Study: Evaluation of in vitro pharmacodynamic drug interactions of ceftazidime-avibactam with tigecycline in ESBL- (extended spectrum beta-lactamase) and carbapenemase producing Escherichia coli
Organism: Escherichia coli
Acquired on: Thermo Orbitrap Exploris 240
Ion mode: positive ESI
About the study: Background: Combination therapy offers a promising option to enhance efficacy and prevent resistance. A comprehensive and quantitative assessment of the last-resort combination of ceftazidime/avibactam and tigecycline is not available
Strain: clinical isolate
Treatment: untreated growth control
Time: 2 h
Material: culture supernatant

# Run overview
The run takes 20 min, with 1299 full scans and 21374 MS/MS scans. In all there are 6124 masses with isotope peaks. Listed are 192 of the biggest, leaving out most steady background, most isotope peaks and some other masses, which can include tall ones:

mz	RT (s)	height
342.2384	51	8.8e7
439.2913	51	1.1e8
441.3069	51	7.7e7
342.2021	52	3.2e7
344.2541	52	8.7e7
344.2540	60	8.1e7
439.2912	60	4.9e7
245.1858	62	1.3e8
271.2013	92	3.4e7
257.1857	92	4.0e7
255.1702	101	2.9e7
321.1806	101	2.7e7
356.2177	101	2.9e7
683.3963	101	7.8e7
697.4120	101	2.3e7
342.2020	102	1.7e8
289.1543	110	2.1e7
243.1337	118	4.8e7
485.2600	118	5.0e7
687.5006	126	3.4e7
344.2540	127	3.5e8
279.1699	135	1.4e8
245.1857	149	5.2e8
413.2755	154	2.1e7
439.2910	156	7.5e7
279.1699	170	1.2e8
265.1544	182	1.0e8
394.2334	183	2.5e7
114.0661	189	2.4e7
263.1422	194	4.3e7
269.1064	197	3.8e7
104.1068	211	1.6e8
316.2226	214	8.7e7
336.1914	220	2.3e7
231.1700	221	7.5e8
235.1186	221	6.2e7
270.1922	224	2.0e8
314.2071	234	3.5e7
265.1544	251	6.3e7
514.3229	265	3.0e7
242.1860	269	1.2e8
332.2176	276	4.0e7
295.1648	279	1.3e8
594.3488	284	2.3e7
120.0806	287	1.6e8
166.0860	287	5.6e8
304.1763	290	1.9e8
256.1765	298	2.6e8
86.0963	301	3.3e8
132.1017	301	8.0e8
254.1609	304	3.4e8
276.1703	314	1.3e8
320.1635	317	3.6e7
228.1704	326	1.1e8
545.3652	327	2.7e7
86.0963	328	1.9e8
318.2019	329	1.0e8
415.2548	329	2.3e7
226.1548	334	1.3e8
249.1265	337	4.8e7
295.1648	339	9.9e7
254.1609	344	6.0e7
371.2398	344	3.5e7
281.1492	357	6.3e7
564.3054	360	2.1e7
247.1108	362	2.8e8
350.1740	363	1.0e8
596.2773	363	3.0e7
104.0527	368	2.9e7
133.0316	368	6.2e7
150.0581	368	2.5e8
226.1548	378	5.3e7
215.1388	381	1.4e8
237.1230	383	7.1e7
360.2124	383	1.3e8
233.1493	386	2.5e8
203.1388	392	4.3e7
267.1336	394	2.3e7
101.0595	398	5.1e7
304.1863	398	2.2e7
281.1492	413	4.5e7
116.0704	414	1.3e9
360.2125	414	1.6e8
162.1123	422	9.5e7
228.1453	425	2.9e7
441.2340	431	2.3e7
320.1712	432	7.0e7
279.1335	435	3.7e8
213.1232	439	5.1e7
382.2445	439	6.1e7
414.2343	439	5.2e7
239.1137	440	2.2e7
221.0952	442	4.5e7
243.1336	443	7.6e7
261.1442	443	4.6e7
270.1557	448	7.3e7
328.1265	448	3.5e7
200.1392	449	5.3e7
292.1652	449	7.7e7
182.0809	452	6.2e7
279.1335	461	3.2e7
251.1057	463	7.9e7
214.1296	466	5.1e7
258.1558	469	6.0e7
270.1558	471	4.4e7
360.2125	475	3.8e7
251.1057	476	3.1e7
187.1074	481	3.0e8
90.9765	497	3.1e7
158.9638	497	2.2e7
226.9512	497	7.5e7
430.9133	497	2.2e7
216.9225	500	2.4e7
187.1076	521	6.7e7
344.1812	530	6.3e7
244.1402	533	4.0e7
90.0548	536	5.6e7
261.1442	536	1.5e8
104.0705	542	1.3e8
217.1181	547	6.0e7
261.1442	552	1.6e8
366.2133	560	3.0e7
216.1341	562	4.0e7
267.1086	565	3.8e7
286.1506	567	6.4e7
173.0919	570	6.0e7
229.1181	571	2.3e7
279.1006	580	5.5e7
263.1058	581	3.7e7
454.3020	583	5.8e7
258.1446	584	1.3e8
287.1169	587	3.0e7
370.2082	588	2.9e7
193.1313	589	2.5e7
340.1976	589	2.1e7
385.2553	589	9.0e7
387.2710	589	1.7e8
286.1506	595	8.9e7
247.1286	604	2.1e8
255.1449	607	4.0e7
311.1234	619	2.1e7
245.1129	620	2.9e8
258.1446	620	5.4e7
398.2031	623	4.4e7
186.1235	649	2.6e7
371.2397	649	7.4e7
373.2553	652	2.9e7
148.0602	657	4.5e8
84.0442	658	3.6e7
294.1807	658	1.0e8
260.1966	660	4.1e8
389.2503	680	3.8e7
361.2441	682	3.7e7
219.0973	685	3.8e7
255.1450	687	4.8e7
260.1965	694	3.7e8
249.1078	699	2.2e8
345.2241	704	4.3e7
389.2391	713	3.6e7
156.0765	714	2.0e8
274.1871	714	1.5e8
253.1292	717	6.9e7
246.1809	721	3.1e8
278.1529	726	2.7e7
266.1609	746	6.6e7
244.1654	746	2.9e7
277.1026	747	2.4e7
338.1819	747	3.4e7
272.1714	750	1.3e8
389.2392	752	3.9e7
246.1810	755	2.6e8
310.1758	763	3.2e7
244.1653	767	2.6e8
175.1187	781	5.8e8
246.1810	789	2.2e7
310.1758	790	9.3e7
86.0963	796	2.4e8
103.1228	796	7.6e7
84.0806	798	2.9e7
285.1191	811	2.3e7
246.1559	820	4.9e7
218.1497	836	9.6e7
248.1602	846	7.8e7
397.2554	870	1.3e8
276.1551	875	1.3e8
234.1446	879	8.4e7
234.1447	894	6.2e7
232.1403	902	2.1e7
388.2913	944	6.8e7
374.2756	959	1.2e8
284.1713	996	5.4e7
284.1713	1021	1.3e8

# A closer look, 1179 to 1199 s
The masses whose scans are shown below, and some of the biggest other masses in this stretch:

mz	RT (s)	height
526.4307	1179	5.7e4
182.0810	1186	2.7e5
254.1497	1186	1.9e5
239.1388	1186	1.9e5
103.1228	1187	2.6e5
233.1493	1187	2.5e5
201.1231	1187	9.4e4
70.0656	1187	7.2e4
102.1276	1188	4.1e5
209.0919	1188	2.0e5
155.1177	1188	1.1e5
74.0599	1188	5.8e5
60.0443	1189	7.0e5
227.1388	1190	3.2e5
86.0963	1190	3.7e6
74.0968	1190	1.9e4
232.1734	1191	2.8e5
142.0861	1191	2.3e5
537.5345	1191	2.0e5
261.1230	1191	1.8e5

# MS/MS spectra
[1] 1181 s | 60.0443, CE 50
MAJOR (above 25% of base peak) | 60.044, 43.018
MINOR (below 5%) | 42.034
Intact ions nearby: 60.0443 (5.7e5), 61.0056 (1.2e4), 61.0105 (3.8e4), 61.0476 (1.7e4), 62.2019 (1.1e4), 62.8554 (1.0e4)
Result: The ion is C2H6NO+. Class: Carboximidic acids and derivatives.
Peaks: 42.034 = C2H4N+ (loss of H2O) | 43.018 = C2H3O+ (loss of NH3) | 60.044 = C2H6NO+ (precursor)

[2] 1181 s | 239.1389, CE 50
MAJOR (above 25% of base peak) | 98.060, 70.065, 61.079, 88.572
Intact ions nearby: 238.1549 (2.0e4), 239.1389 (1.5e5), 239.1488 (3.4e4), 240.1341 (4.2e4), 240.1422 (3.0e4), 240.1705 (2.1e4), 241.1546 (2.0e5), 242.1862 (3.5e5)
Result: The ion is C12H19N2O3+. This scan alone may not settle the call.
Peaks: 70.065 = C4H8N+ | 98.060 = C5H8NO+

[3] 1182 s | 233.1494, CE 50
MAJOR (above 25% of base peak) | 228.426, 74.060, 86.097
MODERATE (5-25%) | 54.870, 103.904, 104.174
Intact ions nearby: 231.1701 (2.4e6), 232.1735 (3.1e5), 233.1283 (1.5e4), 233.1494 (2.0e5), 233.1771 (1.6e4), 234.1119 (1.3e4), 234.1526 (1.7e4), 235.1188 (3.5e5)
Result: C10H21N2O4+; most likely C10H20N2O4 as [M+H]+. No structure assigned. Some main peaks are unassigned, so the spectrum may be mixed.

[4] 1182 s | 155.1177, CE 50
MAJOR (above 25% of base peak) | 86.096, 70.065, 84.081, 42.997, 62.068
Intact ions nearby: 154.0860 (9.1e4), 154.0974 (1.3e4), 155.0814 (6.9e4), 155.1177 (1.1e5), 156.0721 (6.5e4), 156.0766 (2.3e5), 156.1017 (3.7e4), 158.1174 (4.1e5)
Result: C8H15N2O+; most likely C8H14N2O as [M+H]+. No structure assigned.
Peaks: 70.065 = C4H8N+ (loss of C4H7NO) | 84.081 = C5H10N+ (loss of C3H5NO) | 86.096 = C5H12N+ (loss of C3H3NO)

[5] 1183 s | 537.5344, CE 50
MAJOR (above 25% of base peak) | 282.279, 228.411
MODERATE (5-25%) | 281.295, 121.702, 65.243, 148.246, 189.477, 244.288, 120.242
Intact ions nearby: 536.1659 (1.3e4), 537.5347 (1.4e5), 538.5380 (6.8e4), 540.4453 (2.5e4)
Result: Tentatively N-[2-(hexadecanoylamino)ethyl]hexadecanamide, CCCCCCCCCCCCCCCC(=O)NCCNC(=O)CCCCCCCCCCCCCCC or a related isomer (C34H68N2O2, [M+H]+). Class: Fatty Acyls.
Peaks: 281.295 = C18H37N2+ | 282.279 = C18H36NO+

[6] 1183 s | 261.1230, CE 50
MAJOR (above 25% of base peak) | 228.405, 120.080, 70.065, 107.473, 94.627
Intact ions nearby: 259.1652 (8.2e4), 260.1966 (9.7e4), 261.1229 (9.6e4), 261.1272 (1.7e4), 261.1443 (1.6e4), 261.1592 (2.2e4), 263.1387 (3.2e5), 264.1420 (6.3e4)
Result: C14H17N2O3+; most likely C14H16N2O3 as [M+H]+. No structure assigned. Some main peaks are unassigned, so the spectrum may be mixed.

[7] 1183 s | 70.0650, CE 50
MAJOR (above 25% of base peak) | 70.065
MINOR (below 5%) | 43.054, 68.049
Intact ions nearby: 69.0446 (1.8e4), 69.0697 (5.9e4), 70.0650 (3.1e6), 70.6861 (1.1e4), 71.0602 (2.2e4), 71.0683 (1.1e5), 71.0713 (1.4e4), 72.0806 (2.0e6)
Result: The ion is C4H8N+.
Peaks: 43.054 = C3H7+ (loss of HCN) | 70.065 = C4H8N+ (precursor)

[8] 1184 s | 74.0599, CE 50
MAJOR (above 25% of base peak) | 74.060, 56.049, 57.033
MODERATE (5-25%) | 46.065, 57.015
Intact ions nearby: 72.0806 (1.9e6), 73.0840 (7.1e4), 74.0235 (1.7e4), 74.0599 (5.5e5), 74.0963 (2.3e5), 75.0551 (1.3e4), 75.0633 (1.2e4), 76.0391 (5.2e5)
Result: C3H8NO+; most likely C3H7NO as [M+H]+. No structure assigned.
Peaks: 46.065 = C2H8N+ (loss of CO) | 56.049 = C3H6N+ (loss of H2O) | 57.033 = C3H5O+ (loss of NH3) | 74.060 = C3H8NO+ (precursor)
Candidates for C3H7NO [M+H]+, with the chance of each: 39% Aminoacetone, CC(=O)CN | 9% Propanamide, CCC(N)=O | 3% 2-aminoprop-2-en-1-ol, C=C(N)CO | 49% other

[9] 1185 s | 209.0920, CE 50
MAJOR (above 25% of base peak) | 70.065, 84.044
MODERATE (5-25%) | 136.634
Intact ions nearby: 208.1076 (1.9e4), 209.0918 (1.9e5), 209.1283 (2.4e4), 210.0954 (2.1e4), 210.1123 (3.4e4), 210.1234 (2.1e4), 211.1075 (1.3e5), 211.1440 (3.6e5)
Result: The ion is C10H13N2O3+. This scan alone may not settle the call.
Peaks: 70.065 = C4H8N+ | 84.044 = C4H6NO+

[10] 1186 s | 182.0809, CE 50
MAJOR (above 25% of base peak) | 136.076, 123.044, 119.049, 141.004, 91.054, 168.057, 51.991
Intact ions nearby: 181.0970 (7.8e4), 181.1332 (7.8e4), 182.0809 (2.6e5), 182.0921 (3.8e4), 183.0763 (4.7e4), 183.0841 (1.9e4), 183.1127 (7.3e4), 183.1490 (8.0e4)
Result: Likely Tyrosine, NC(Cc1ccc(O)cc1)C(=O)O (C9H11NO3, [M+H]+). Class: Carboxylic acids and derivatives.
Peaks: 91.054 = C7H7+ benzyl/tropylium | 119.049 = C8H7O+ (loss of CH5NO2) | 123.044 = C7H7O2+ (loss of C2H5NO) | 136.076 = C8H10NO+ tyrosine immonium
Candidates for C9H11NO3 [M+H]+, with the chance of each: 87% Tyrosine, NC(Cc1ccc(O)cc1)C(=O)O | 13% other

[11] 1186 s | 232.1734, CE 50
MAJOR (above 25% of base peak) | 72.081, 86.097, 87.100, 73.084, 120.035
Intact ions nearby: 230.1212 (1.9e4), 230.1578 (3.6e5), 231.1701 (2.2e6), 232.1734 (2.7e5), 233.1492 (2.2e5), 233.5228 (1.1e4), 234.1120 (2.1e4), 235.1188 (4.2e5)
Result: Tentatively ValylIsoleucine, CCC(C)C(NC(=O)C(N)C(C)C)C(=O)O or a related isomer (C11H22N2O3, [M+H]+). Class: Carboxylic acids and derivatives. The selected precursor is its M+1 isotope peak.

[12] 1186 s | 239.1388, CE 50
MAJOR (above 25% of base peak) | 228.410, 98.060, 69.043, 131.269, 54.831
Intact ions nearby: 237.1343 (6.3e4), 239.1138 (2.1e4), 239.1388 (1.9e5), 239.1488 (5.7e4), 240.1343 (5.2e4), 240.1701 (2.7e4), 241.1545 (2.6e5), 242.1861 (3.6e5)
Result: The ion is C12H19N2O3+. This scan alone may not settle the call. Some main peaks are unassigned, so the spectrum may be mixed.

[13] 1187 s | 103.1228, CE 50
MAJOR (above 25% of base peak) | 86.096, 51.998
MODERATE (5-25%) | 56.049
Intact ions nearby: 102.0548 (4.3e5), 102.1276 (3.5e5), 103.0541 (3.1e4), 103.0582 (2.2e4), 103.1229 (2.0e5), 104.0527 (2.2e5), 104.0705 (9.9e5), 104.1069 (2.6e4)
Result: C5H15N2+; most likely C5H14N2 as [M+H]+. No structure assigned. Class: Organonitrogen compounds.
Peaks: 56.049 = C3H6N+ | 86.096 = C5H12N+ (loss of NH3)
Candidates for C5H14N2 [M+H]+, with the chance of each: 34% Cadaverine, NCCCCCN | 6% N-Isopropylethylenediamine, CC(C)NCCN | 5% Dimethylaminopropylamine, CN(C)CCCN | 55% other

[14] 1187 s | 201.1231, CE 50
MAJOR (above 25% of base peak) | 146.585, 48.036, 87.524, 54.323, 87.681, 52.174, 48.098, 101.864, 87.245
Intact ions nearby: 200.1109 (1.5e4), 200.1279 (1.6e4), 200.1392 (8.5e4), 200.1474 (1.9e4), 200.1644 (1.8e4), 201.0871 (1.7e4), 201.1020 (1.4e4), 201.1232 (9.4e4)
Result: Best ion formula, uncertain: C9H17N2O3+. This scan alone may not settle the call. Some main peaks are unassigned, so the spectrum may be mixed.

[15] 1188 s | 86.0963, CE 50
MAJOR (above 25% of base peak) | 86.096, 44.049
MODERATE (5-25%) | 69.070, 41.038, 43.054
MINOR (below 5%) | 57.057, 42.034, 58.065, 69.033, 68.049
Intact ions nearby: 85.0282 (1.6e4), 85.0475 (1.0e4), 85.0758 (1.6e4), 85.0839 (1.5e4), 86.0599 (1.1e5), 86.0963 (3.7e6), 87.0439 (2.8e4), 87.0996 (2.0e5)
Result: The ion is C5H12N+.
Peaks: 41.038 = C3H5+ (loss of C2H7N) | 42.034 = C2H4N+ (loss of C3H8) | 43.054 = C3H7+ (loss of C2H5N) | 44.049 = C2H6N+ (loss of C3H6) | 58.065 = C3H8N+ (loss of C2H4) | 69.070 = C5H9+ (loss of NH3) | 86.096 = C5H12N+ (precursor)

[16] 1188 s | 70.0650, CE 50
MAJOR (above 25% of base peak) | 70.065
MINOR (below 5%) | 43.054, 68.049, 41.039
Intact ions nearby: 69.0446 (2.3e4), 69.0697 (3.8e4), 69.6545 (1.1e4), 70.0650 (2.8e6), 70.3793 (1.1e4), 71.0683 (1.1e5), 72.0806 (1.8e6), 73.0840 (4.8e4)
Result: The ion is C4H8N+.
Peaks: 41.039 = C3H5+ (loss of CH3N) | 43.054 = C3H7+ (loss of HCN) | 70.065 = C4H8N+ (precursor)

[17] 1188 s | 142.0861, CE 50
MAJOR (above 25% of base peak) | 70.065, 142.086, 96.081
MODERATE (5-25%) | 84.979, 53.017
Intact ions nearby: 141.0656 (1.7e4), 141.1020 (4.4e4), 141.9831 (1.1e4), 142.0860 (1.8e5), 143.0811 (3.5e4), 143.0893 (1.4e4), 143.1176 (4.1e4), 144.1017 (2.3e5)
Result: The ion is C7H12NO2+.
Peaks: 70.065 = C4H8N+ (loss of C3H4O2) | 96.081 = C6H10N+ (loss of CH2O2) | 142.086 = C7H12NO2+ (precursor)

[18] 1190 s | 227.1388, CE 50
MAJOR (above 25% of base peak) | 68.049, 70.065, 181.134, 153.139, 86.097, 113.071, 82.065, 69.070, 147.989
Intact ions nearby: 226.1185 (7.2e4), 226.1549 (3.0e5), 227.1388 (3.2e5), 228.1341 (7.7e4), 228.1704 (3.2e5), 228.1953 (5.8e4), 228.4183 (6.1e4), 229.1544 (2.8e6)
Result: C11H19N2O3+; most likely C11H18N2O3 as [M+H]+. No structure assigned. Class: Carboxylic acids and derivatives.
Peaks: 68.049 = C4H6N+ | 69.070 = C5H9+ | 70.065 = C4H8N+ | 82.065 = C5H8N+ | 86.097 = C5H12N+ | 113.071 = C5H9N2O+ | 153.139 = C9H17N2+ (loss of C2H2O3) | 181.134 = C10H17N2O+ (loss of CH2O2)
Candidates for C11H18N2O3 [M+H]+, with the chance of each: 12% cyclo(L-Leu-L-4-Hyp), CC(C)CC1NC(=O)C2CC(O)CN2C1=O | 10% CC(C)CC1NC(=O)C2C(O)CCN2C1=O | 7% CCC(C)C1NC(=O)C2C(O)CCN2C1=O | 4% CCC(C)C1NC(=O)C2CCC(O)N2C1=O | 4% Staphyloamide A, CCC(C)C1NC(=O)C2(O)CCCN2C1=O | 63% other

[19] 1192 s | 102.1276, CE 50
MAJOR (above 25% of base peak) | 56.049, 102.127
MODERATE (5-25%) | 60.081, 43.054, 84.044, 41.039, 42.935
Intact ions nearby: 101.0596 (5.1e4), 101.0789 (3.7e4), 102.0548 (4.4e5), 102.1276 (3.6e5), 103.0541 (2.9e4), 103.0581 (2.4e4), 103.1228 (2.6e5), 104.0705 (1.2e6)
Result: C6H16N+; most likely C6H15N as [M+H]+. No structure assigned. The spectrum may be mixed.

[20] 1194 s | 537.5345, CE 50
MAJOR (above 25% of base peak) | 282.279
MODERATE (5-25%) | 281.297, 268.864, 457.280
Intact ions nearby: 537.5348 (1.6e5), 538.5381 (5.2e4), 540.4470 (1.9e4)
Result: C34H69N2O2+; most likely C34H68N2O2 as [M+H]+. No structure assigned. Class: Fatty Acyls.
Peaks: 282.279 = C18H36NO+
Candidates for C34H68N2O2 [M+H]+, with the chance of each: 24% N-[2-(hexadecanoylamino)ethyl]hexadecanamide, CCCCCCCCCCCCCCCC(=O)NCCNC(=O)CCCCCCCCCCCCCCC | 6% 2-hexyl-N-[2-(2-hexyldecanoylamino)ethyl]decanamide, CCCCCCCCC(CCCCCC)C(=O)NCCNC(=O)C(CCCCCC)CCCCCCCC | 70% other

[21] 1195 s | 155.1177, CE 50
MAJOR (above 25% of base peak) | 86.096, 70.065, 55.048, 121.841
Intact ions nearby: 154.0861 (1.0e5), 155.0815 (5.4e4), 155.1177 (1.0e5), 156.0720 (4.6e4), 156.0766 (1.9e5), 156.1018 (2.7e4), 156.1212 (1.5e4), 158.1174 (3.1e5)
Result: C8H15N2O+; most likely C8H14N2O as [M+H]+. No structure assigned.
Peaks: 70.065 = C4H8N+ (loss of C4H7NO) | 86.096 = C5H12N+ (loss of C3H3NO)

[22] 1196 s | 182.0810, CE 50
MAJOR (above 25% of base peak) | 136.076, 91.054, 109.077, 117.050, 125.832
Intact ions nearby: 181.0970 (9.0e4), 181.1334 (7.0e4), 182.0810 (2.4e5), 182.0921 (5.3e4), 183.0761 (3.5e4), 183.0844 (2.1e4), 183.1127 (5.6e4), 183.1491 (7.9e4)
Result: C9H12NO3+; most likely C9H11NO3 as [M+H]+. No structure assigned.
Peaks: 91.054 = C7H7+ (loss of C2H5NO3) | 136.076 = C8H10NO+ (loss of CH2O2)
Candidates for C9H11NO3 [M+H]+, with the chance of each: 37% 3-Hydroxyphenylalanine, NC(Cc1cccc(O)c1)C(=O)O | 3% Tyrosine, NC(Cc1ccc(O)cc1)C(=O)O | 60% other

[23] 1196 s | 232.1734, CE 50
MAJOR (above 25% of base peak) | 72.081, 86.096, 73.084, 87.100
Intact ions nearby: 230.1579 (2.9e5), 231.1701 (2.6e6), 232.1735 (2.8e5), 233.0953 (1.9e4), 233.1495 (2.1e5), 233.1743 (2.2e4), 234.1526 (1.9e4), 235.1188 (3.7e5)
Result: Tentatively ValylIsoleucine, CCC(C)C(NC(=O)C(N)C(C)C)C(=O)O or a related isomer (C11H22N2O3, [M+H]+). Class: Carboxylic acids and derivatives. The selected precursor is its M+1 isotope peak.

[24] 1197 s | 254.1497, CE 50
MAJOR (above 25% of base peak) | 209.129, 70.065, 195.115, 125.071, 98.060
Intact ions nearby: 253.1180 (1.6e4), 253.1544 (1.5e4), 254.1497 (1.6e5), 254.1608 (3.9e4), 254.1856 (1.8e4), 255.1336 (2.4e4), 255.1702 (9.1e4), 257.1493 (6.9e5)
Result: Best ion formula, uncertain: C12H20N3O3+.
Peaks: 70.065 = C4H8N+ | 98.060 = C5H8NO+ | 125.071 = C6H9N2O+ | 209.129 = C11H17N2O2+ (loss of CH3NO)

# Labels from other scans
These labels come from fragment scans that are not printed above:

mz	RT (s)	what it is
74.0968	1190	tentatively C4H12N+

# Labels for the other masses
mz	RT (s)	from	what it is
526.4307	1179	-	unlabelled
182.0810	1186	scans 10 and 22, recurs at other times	likely Tyrosine, C9H11NO3 [M+H]+ (perhaps background, or a peak's tail)
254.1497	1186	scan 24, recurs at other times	tentatively C12H20N3O3+ (perhaps background, or a peak's tail)
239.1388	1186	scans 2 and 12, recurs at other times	probably C12H19N2O3+ (perhaps background, or a peak's tail)
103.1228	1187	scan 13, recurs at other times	probably C5H14N2 [M+H]+ (perhaps background, or a peak's tail)
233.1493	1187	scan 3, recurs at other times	probably C10H20N2O4 [M+H]+ (the spectrum may be mixed) (perhaps background, or a peak's tail)
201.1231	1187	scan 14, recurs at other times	tentatively C9H17N2O3+ (the spectrum may be mixed) (perhaps background, or a peak's tail)
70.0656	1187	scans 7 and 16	C4H8N+
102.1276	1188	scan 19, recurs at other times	probably C6H15N [M+H]+ (the spectrum may be mixed) (perhaps background, or a peak's tail)
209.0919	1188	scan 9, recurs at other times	probably C10H13N2O3+ (perhaps background, or a peak's tail)
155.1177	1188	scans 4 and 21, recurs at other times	probably C8H14N2O [M+H]+ (perhaps background, or a peak's tail)
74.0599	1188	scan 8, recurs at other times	probably C3H7NO [M+H]+ (perhaps background, or a peak's tail)
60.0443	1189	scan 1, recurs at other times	C2H6NO+ (perhaps background, or a peak's tail)
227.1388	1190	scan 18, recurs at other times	probably C11H18N2O3 [M+H]+ (perhaps background, or a peak's tail)
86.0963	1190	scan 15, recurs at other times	C5H12N+ (perhaps background, or a peak's tail)
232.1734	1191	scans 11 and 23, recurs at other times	perhaps an isotope peak of C11H23N2O3+ (perhaps background, or a peak's tail)
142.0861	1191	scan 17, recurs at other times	C7H12NO2+ (perhaps background, or a peak's tail)
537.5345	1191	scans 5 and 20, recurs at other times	tentatively N-[2-(hexadecanoylamino)ethyl]hexadecanamide or an isomer, C34H68N2O2 [M+H]+, usually a lab contaminant (perhaps background, or a peak's tail)
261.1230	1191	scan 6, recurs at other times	probably C14H16N2O3 [M+H]+ (the spectrum may be mixed) (perhaps background, or a peak's tail)